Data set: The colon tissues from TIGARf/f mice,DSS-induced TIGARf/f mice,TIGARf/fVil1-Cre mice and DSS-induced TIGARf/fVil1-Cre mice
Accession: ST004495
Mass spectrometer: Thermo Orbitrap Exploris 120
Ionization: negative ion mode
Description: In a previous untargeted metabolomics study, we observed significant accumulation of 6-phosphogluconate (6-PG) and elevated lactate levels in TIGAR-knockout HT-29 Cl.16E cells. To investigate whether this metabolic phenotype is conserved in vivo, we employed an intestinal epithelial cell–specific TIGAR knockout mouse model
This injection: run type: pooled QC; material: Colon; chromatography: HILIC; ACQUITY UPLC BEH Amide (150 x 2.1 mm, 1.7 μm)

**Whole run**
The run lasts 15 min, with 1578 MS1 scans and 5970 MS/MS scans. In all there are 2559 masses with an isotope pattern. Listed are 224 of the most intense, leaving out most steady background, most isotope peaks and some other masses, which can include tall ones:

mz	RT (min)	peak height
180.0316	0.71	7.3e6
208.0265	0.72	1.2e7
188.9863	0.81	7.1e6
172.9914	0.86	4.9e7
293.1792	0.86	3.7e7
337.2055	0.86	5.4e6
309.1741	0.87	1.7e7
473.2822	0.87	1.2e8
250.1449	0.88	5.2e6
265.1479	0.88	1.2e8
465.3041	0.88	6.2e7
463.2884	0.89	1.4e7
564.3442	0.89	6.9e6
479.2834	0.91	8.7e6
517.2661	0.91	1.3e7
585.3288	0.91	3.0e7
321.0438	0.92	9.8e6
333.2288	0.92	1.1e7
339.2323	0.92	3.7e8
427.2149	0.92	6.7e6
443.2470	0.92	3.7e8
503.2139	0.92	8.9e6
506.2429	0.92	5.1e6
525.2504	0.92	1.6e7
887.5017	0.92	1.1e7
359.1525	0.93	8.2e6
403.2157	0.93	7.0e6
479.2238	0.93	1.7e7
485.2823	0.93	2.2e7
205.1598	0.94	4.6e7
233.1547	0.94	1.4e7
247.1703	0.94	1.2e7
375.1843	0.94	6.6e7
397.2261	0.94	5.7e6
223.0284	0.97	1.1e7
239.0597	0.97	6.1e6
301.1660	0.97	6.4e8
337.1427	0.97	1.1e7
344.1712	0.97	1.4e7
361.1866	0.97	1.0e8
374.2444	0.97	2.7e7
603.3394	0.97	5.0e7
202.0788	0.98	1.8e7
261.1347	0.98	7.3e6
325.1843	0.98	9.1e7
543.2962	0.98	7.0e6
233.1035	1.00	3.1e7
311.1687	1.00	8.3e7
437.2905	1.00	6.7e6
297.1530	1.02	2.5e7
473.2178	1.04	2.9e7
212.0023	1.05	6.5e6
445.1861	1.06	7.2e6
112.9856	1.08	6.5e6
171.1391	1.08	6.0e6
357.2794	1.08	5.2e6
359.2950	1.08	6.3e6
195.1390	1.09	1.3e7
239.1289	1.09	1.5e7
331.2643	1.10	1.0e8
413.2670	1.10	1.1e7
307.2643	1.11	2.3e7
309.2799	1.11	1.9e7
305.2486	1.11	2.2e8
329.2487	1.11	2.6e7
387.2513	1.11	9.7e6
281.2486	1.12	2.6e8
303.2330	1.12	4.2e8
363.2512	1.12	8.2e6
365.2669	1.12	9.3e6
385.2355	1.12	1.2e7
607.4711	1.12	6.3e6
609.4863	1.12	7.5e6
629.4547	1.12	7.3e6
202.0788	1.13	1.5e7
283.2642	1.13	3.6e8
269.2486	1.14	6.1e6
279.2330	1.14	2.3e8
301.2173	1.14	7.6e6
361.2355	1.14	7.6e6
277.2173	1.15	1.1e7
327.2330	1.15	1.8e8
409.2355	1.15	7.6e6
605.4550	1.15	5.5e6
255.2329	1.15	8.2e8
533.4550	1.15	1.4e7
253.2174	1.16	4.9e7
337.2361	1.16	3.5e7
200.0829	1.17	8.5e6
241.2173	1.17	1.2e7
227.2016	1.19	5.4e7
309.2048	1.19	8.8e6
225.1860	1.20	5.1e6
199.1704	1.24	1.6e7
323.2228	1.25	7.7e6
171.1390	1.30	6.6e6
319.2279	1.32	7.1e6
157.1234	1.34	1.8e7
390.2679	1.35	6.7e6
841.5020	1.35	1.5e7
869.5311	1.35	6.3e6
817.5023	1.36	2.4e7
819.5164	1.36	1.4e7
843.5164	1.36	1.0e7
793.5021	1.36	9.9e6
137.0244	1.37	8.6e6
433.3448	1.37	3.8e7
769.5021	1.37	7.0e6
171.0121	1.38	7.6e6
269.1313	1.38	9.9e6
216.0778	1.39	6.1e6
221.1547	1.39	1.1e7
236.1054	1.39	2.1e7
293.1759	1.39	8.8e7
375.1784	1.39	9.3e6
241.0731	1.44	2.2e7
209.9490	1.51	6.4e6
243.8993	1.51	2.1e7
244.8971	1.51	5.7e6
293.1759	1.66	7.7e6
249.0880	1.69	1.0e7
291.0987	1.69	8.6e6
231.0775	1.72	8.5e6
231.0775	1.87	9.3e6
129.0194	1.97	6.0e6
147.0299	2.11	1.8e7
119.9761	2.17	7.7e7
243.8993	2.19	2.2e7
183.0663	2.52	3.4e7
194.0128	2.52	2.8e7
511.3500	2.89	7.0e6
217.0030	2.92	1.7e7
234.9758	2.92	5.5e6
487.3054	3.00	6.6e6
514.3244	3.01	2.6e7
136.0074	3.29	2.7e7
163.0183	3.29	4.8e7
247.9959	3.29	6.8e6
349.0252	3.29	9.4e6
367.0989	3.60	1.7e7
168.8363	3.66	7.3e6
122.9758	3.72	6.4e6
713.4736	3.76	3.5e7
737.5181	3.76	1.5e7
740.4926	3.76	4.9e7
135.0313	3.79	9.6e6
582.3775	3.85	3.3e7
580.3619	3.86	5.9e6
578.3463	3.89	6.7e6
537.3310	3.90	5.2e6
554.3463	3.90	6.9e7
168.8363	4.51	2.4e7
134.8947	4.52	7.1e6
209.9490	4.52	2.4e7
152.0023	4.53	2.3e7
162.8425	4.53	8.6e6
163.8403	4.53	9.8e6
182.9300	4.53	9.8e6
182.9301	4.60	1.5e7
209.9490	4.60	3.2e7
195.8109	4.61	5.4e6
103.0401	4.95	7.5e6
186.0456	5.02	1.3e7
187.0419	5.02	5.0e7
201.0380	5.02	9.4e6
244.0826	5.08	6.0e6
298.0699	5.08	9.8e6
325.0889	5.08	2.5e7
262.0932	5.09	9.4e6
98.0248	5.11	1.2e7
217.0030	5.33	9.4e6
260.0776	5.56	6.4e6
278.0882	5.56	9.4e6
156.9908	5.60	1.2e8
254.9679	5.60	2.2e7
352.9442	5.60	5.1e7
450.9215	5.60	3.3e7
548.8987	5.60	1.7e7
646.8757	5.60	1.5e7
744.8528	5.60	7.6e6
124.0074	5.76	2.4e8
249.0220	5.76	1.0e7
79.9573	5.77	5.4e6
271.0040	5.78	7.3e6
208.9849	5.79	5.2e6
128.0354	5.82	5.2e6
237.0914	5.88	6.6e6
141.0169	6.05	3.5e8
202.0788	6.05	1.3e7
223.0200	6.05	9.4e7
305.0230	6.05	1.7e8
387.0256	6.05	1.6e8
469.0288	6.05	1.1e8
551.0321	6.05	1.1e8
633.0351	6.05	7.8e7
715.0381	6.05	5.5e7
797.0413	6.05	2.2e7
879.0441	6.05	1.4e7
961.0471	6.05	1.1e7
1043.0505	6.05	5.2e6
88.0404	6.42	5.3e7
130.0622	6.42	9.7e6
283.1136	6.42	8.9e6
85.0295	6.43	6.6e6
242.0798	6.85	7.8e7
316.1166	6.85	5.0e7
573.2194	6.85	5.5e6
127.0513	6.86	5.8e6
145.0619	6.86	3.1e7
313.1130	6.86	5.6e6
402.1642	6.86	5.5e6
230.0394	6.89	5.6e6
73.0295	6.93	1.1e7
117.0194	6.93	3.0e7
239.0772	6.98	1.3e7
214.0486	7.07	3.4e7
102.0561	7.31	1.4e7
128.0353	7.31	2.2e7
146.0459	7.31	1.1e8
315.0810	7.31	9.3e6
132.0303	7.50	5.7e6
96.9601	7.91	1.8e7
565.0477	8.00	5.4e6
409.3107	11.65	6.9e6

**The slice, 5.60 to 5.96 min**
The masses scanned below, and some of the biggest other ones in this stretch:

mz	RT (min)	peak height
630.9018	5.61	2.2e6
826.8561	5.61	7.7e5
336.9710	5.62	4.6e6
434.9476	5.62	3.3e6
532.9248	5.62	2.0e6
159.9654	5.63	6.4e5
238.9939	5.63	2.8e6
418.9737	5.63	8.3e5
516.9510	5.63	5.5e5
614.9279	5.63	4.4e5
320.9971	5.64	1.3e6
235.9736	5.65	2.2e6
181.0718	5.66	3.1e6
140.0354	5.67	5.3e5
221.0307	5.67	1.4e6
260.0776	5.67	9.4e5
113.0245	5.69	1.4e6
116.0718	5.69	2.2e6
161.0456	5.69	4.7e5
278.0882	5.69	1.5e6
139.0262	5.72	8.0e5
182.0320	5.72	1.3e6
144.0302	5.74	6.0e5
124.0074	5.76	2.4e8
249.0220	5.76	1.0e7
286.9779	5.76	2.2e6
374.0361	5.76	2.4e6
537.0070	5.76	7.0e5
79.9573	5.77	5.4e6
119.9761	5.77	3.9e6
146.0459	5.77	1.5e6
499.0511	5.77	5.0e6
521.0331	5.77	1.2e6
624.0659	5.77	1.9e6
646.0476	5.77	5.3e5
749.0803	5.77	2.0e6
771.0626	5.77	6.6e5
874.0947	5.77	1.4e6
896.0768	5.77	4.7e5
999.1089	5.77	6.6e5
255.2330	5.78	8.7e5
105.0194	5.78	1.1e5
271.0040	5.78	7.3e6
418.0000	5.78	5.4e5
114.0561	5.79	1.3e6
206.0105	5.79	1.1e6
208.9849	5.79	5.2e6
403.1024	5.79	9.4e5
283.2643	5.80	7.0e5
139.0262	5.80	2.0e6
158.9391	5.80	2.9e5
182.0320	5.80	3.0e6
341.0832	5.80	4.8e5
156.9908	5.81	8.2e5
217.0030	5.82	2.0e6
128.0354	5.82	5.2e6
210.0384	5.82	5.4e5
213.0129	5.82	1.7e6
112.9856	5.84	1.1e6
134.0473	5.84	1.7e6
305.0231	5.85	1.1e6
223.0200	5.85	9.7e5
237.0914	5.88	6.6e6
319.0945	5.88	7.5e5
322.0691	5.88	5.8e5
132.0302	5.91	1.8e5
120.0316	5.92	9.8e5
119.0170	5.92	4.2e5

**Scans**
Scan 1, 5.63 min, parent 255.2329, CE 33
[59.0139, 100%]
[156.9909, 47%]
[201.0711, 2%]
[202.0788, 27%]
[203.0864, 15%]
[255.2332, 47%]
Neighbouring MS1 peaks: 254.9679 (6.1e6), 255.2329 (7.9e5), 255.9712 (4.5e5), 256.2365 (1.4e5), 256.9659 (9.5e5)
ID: Likely formula C16H32O2 ([M-H]-, ion C16H31O2-). Confidence 0.71. The spectrum may be mixed.
Annotated peaks:
59.0139 = C2H3O2-
255.2332 = C16H31O2- (precursor)
Candidates for C16H32O2 [M-H]-, with the chance of each:
Tetradecyl acetate, CCCCCCCCCCCCCCOC(C)=O, p=18%
not listed, p=82%

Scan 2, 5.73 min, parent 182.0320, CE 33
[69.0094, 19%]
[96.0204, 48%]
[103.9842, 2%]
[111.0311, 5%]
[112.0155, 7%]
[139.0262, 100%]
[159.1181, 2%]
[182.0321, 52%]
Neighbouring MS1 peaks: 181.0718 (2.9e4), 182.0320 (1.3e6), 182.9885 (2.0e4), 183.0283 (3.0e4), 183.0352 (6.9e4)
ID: Likely formula C5H5N5O3 ([M-H]-, ion C5H4N5O3-). Confidence 0.99.
Annotated peaks:
69.0094 = C2HN2O-
96.0204 = C3H2N3O-
112.0155 = C3H2N3O2-
139.0262 = C4H3N4O2-
182.0321 = C5H4N5O3- (precursor)
Candidates for C5H5N5O3 [M-H]-, with the chance of each:
Spiroiminodihydantoin, NC1=NC2(NC(=O)NC2=O)C(=O)N1, p=21%
5-amino-3,7-dihydropurine-2,6,8-trione, NC12NC(=O)N=C1NC(=O)NC2=O, p=9%
2-amino-4-hydroxy-1,9-dihydropurine-6,8-dione, NC1=NC2(O)NC(=O)N=C2C(=O)N1, p=6%
not listed, p=64%

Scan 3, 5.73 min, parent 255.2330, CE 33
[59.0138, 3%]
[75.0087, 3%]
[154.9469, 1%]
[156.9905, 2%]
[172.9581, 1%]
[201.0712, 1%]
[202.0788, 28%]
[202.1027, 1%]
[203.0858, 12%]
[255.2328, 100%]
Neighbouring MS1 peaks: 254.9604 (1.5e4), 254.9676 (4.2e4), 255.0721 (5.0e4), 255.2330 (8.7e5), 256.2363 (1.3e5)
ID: Likely formula C16H32O2 ([M-H]-, ion C16H31O2-).

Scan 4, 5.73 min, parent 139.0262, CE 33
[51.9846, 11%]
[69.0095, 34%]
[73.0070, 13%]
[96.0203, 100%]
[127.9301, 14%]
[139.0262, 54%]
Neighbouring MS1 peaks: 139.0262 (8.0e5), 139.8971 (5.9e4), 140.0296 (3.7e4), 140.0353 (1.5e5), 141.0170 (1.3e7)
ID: Elutes with scan 2, which has this ion among its fragments, so it may be a piece formed before the scan. Going by this scan only: Composition C4H3N4O2-; not identified further. Confidence 0.98.
Annotated peaks:
69.0095 = C2HN2O-
96.0203 = C3H2N3O-
139.0262 = C4H3N4O2- (precursor)

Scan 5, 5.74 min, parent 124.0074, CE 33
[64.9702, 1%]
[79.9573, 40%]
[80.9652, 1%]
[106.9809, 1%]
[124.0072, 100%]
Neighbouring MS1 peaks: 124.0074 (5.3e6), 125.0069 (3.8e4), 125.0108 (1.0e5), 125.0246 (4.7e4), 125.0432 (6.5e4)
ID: Best structure, with high confidence: Taurine, NCCS(=O)(=O)O (C2H7NO3S, [M-H]-). Confidence 0.97. Likely class: Organic sulfonic acids and derivatives.
Candidates for C2H7NO3S [M-H]-, with the chance of each:
Taurine, NCCS(=O)(=O)O, p=97%
not listed, p=3%

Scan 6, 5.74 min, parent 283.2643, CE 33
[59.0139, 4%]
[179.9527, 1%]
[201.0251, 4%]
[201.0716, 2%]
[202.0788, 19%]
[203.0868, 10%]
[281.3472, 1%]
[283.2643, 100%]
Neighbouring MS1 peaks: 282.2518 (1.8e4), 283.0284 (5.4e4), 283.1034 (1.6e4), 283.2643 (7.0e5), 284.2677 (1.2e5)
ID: Likely formula C18H36O2 ([M-H]-, ion C18H35O2-).

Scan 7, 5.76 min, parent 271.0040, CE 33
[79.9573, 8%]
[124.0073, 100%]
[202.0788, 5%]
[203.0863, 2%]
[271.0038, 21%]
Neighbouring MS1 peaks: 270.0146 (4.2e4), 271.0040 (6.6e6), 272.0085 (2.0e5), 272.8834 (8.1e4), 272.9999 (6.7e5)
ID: Elutes with scan 5, and together they fit one molecule, C2H7NO3S, as [M-H]- there and [2M+Na-2H]- here. That would make the ion C4H12N2NaO6S2-.
Annotated peaks:
124.0073 = C2H6NO3S-
271.0038 = C4H12N2NaO6S2- (precursor)

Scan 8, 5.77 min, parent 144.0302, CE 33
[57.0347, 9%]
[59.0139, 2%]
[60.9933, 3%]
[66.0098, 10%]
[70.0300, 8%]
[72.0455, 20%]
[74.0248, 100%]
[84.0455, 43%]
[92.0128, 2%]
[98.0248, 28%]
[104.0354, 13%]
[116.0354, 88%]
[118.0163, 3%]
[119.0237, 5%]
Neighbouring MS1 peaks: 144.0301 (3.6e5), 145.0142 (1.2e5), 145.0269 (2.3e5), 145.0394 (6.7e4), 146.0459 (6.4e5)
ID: Composition C5H6NO4-; not identified further. Confidence 1.00.
Annotated peaks:
57.0347 = C3H5O-
70.0300 = C3H4NO-
72.0455 = C3H6NO-
74.0248 = C2H4NO2-
98.0248 = C4H4NO2-
116.0354 = C4H6NO3-

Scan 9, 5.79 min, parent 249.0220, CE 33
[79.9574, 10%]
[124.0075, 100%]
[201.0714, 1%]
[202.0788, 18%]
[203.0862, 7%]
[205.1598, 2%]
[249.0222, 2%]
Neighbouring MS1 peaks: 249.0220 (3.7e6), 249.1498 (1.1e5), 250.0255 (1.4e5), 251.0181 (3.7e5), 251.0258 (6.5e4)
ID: Appears at about the same time as scan 5, and together they fit one molecule, C2H7NO3S, as [M-H]- there and [2M-H]- here. That would make the ion C4H13N2O6S2-.
Annotated peaks:
124.0075 = C2H6NO3S-
249.0222 = C4H13N2O6S2- (precursor)

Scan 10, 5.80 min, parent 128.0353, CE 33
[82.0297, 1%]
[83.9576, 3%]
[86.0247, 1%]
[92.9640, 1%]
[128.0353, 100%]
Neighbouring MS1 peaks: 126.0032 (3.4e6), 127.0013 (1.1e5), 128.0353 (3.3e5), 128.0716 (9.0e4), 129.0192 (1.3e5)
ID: Composition C5H6NO3-; not identified further.

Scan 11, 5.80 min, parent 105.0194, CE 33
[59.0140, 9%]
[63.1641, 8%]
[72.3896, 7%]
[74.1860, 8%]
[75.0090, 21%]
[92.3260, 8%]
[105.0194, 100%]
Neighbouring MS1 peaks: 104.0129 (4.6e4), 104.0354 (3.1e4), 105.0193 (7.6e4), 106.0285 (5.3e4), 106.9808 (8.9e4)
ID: Composition C3H5O4-; not identified further.

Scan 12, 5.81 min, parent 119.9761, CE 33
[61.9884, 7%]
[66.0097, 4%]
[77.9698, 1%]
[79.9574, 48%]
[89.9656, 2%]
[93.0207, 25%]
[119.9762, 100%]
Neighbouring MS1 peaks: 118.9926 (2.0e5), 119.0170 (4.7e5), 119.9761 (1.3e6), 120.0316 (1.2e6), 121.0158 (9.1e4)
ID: Composition C2H2NO3S-; not identified further. Confidence 0.99.

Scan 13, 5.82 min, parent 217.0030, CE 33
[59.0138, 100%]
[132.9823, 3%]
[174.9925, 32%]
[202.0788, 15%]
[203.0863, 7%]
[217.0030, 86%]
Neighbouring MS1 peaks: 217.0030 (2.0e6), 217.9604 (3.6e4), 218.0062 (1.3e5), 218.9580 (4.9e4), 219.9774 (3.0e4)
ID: Neutral losses: C2H2O to 174.9925. Fragments with one fitting formula: 59.0138 C2H3O2-. Ranked ion formulas (unconfirmed): C4H11O6P2- 0.17. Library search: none.

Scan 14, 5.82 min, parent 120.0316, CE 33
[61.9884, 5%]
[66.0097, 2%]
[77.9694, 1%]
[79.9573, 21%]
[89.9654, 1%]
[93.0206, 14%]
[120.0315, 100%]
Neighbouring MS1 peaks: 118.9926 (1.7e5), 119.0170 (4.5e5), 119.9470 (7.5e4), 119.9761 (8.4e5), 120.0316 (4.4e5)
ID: Tentative composition C4H2N5-. The spectrum may be mixed.

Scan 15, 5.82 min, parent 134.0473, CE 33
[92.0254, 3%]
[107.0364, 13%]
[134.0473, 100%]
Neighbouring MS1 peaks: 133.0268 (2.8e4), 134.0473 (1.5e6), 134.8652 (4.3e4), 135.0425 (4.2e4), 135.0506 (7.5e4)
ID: [M-H]- of C5H5N5; best candidate, uncertain: Adenine, Nc1nc[nH]c2ncnc1-2. Confidence 0.59.
Annotated peaks:
92.0254 = C4H2N3-
107.0364 = C4H3N4-
134.0473 = C5H4N5- (precursor)
Candidates for C5H5N5 [M-H]-, with the chance of each:
Adenine, Nc1nc[nH]c2ncnc1-2, p=59%
1,6-dihydroimidazo[4,5-e][1,2,4]triazepine, C1=NNC=Nc2nc[nH]c21, p=7%
2-Aminopurine, Nc1ncc2[nH]cnc2n1, p=4%
3H-imidazo[4,5-b]pyrazin-5-amine, Nc1cnc2nc[nH]c2n1, p=3%
not listed, p=27%

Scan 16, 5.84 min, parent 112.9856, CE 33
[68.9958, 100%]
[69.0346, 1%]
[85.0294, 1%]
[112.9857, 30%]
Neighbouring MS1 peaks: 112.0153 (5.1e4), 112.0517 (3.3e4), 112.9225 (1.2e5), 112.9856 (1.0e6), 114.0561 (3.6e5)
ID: Tentatively Trifluoroacetic acid, O=C(O)C(F)(F)F or a related isomer (C2HF3O2, [M-H]-). Confidence 0.52. Likely class: Carboxylic acids and derivatives.
Annotated peaks:
68.9958 = CF3-
112.9857 = C2F3O2- (precursor)
Candidates for C2HF3O2 [M-H]-, with the chance of each:
Trifluoroacetic acid, O=C(O)C(F)(F)F, p=49%
not listed, p=51%

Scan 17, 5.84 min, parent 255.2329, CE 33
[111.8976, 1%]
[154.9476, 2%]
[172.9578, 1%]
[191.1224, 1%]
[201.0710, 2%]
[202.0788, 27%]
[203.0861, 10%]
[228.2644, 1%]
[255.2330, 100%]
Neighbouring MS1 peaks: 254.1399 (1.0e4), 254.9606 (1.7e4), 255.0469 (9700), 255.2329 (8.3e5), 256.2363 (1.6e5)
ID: Likely formula C16H32O2 ([M-H]-, ion C16H31O2-).

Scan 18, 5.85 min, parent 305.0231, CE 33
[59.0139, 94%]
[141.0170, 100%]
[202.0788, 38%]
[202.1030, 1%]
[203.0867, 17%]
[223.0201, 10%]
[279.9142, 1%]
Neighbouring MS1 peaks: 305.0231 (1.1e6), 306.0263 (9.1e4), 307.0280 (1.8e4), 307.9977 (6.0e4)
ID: Likely salt cluster ion: C8H12O8Na3-. Confidence 0.97.

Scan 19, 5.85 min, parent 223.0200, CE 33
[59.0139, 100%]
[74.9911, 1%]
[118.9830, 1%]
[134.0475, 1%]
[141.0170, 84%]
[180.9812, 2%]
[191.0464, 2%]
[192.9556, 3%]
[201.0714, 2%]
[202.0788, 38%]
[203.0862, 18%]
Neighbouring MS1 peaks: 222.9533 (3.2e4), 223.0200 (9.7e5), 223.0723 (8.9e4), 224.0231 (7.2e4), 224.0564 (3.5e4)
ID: Likely salt cluster ion: C6H9O6Na2-. Confidence 0.97.

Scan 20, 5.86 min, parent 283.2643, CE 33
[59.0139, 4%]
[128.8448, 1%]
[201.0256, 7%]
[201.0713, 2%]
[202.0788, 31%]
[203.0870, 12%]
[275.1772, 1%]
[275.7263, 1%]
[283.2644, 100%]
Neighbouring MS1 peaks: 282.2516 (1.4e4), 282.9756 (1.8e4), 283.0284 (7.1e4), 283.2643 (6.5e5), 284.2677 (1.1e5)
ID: Likely formula C18H36O2 ([M-H]-, ion C18H35O2-).

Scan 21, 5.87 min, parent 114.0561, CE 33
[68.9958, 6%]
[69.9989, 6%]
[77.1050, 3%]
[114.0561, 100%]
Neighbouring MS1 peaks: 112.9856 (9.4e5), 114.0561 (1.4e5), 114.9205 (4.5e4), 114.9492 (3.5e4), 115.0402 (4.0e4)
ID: Tentative composition C5H8NO2-.

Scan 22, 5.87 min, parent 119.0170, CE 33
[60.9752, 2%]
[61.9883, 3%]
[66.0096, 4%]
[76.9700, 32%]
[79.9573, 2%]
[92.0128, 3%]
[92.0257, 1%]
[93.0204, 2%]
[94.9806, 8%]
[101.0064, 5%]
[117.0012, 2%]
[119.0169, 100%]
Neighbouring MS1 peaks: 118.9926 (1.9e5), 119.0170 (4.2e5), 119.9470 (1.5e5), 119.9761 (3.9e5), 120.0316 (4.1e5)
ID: Reads as inorganic or metal-containing ion. Confidence 0.80.

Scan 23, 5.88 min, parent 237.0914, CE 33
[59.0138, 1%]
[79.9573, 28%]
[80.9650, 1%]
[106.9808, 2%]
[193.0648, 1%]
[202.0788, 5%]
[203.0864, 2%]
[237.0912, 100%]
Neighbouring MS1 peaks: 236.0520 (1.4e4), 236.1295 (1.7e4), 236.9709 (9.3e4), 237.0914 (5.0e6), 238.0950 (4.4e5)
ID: Composition C8H17N2O4S-; not identified further. Confidence 1.00. Likely class: Diazinanes.
Annotated peaks:
59.0138 = C2H3O2-
106.9808 = C2H3O3S-
237.0912 = C8H17N2O4S- (precursor)

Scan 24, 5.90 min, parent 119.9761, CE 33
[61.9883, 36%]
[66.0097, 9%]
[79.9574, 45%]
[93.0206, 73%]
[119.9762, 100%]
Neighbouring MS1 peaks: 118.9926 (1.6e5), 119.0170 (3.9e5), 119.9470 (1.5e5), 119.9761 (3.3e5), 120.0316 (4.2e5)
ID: Composition C2H2NO3S-; not identified further. The spectrum may be mixed.

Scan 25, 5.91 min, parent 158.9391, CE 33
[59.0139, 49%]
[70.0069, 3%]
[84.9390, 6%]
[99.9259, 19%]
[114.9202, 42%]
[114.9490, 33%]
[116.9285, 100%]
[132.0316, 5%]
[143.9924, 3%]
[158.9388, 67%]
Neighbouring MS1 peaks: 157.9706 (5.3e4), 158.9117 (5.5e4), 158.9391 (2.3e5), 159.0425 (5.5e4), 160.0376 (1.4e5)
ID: Reads as inorganic or metal-containing ion. Confidence 0.80.

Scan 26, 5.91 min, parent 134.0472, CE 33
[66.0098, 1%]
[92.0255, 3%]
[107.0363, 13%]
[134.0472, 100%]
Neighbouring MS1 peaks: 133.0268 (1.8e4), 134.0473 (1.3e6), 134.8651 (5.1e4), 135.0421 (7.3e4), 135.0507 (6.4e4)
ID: [M-H]- of C5H5N5; best candidate, uncertain: Adenine, Nc1nc[nH]c2ncnc1-2. Confidence 0.60.
Annotated peaks:
92.0255 = C4H2N3-
107.0363 = C4H3N4-
134.0472 = C5H4N5- (precursor)
Candidates for C5H5N5 [M-H]-, with the chance of each:
Adenine, Nc1nc[nH]c2ncnc1-2, p=60%
1H-Pyrazolo[3,4-d]pyrimidin-4-amine, Nc1ncnc2[nH]ncc12, p=6%
not listed, p=34%

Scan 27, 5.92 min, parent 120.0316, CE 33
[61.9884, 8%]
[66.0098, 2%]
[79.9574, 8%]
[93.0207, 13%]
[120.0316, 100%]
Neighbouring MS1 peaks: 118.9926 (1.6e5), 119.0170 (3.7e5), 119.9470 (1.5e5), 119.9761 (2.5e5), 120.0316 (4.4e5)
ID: Composition C4H2N5-; not identified further. The spectrum may be mixed.

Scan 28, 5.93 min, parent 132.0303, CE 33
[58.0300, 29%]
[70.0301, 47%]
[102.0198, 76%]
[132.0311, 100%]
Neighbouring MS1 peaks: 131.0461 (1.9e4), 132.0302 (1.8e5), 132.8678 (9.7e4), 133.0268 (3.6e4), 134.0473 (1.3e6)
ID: Composition C4H6NO4-; not identified further. Confidence 1.00. Likely class: Carboxylic acids and derivatives.
Annotated peaks:
58.0300 = C2H4NO-
70.0301 = C3H4NO-
102.0198 = C3H4NO3-
132.0311 = C4H6NO4- (precursor)

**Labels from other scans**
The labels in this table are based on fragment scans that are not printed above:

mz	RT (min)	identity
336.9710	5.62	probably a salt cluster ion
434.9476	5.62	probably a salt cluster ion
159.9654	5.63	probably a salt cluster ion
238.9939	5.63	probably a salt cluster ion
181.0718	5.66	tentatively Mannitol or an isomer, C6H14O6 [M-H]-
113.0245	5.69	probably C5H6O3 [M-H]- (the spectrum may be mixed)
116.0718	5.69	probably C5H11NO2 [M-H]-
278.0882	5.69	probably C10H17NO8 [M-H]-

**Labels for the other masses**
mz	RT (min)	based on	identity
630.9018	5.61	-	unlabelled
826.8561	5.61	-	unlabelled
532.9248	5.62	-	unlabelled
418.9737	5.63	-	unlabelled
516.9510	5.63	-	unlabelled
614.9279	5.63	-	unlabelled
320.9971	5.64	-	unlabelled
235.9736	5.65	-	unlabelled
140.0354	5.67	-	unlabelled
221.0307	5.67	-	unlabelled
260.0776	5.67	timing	probably [M-H-H2O]- of the molecule that gives 278.0882 (C10H17NO8)
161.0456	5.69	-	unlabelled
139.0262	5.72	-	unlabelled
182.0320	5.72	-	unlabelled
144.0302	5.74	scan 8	C5H6NO4-
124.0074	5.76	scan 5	Taurine, C2H7NO3S [M-H]-
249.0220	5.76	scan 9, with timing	probably [2M-H]- of the molecule that gives 124.0074 (Taurine)
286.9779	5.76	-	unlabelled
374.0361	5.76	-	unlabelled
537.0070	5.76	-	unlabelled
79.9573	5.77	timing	probably an in-source fragment of the molecule that gives 124.0074 (Taurine)
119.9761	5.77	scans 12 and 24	C2H2NO3S-
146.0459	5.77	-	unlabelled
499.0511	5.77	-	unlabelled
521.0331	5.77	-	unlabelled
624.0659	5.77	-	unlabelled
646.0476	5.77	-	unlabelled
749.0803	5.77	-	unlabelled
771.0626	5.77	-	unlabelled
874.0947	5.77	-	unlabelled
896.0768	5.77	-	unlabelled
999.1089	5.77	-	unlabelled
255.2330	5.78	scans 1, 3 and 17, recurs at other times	probably C16H32O2 [M-H]- (the spectrum may be mixed) (perhaps background, or a peak's tail)
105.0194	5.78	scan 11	probably C3H5O4-
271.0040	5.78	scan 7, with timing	probably [2M+Na-2H]- of the molecule that gives 124.0074 (Taurine)
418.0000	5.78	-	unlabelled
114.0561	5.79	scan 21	tentatively C5H8NO2-
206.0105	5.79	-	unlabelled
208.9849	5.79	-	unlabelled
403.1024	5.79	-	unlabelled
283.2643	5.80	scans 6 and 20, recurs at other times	probably C18H36O2 [M-H]- (perhaps background, or a peak's tail)
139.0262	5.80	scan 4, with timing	C4H3N4O2-, probably an in-source fragment of the molecule that gives 182.0320 (C5H5N5O3)
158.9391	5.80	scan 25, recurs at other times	probably an inorganic or metal-containing ion (perhaps background, or a peak's tail)
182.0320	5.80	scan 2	probably C5H5N5O3 [M-H]-
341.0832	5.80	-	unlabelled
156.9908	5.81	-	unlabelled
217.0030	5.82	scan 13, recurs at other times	unlabelled (perhaps background, or a peak's tail)
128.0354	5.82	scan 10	probably C5H6NO3-
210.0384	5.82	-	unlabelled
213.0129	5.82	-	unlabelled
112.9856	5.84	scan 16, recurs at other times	tentatively Trifluoroacetic acid or an isomer, C2HF3O2 [M-H]-, usually a lab contaminant (perhaps background, or a peak's tail)
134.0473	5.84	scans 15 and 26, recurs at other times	tentatively Adenine, C5H5N5 [M-H]- (perhaps background, or a peak's tail)
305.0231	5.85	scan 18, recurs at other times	probably a salt cluster ion (perhaps background, or a peak's tail)
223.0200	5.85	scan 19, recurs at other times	probably a salt cluster ion (perhaps background, or a peak's tail)
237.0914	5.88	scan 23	C8H17N2O4S-
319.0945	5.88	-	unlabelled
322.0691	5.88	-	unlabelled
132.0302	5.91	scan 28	C4H6NO4-
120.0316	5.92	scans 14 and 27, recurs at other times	tentatively C4H2N5- (the spectrum may be mixed) (perhaps background, or a peak's tail)
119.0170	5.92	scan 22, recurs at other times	probably an inorganic or metal-containing ion (perhaps background, or a peak's tail)

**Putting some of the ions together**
- At 5.69 min, 2 masses probably come from one molecule, C10H17NO8: 278.0882 [M-H]- and 260.0776 [M-H-H2O]-.
- At 5.76 min, 4 masses probably come from one molecule, Taurine (C2H7NO3S): 124.0074 [M-H]-, 249.0220 [2M-H]-, 271.0040 [2M+Na-2H]- and 79.9573 fragment.
- At 5.80 min, 2 masses probably come from one molecule, C5H5N5O3: 182.0320 [M-H]- and 139.0262 fragment.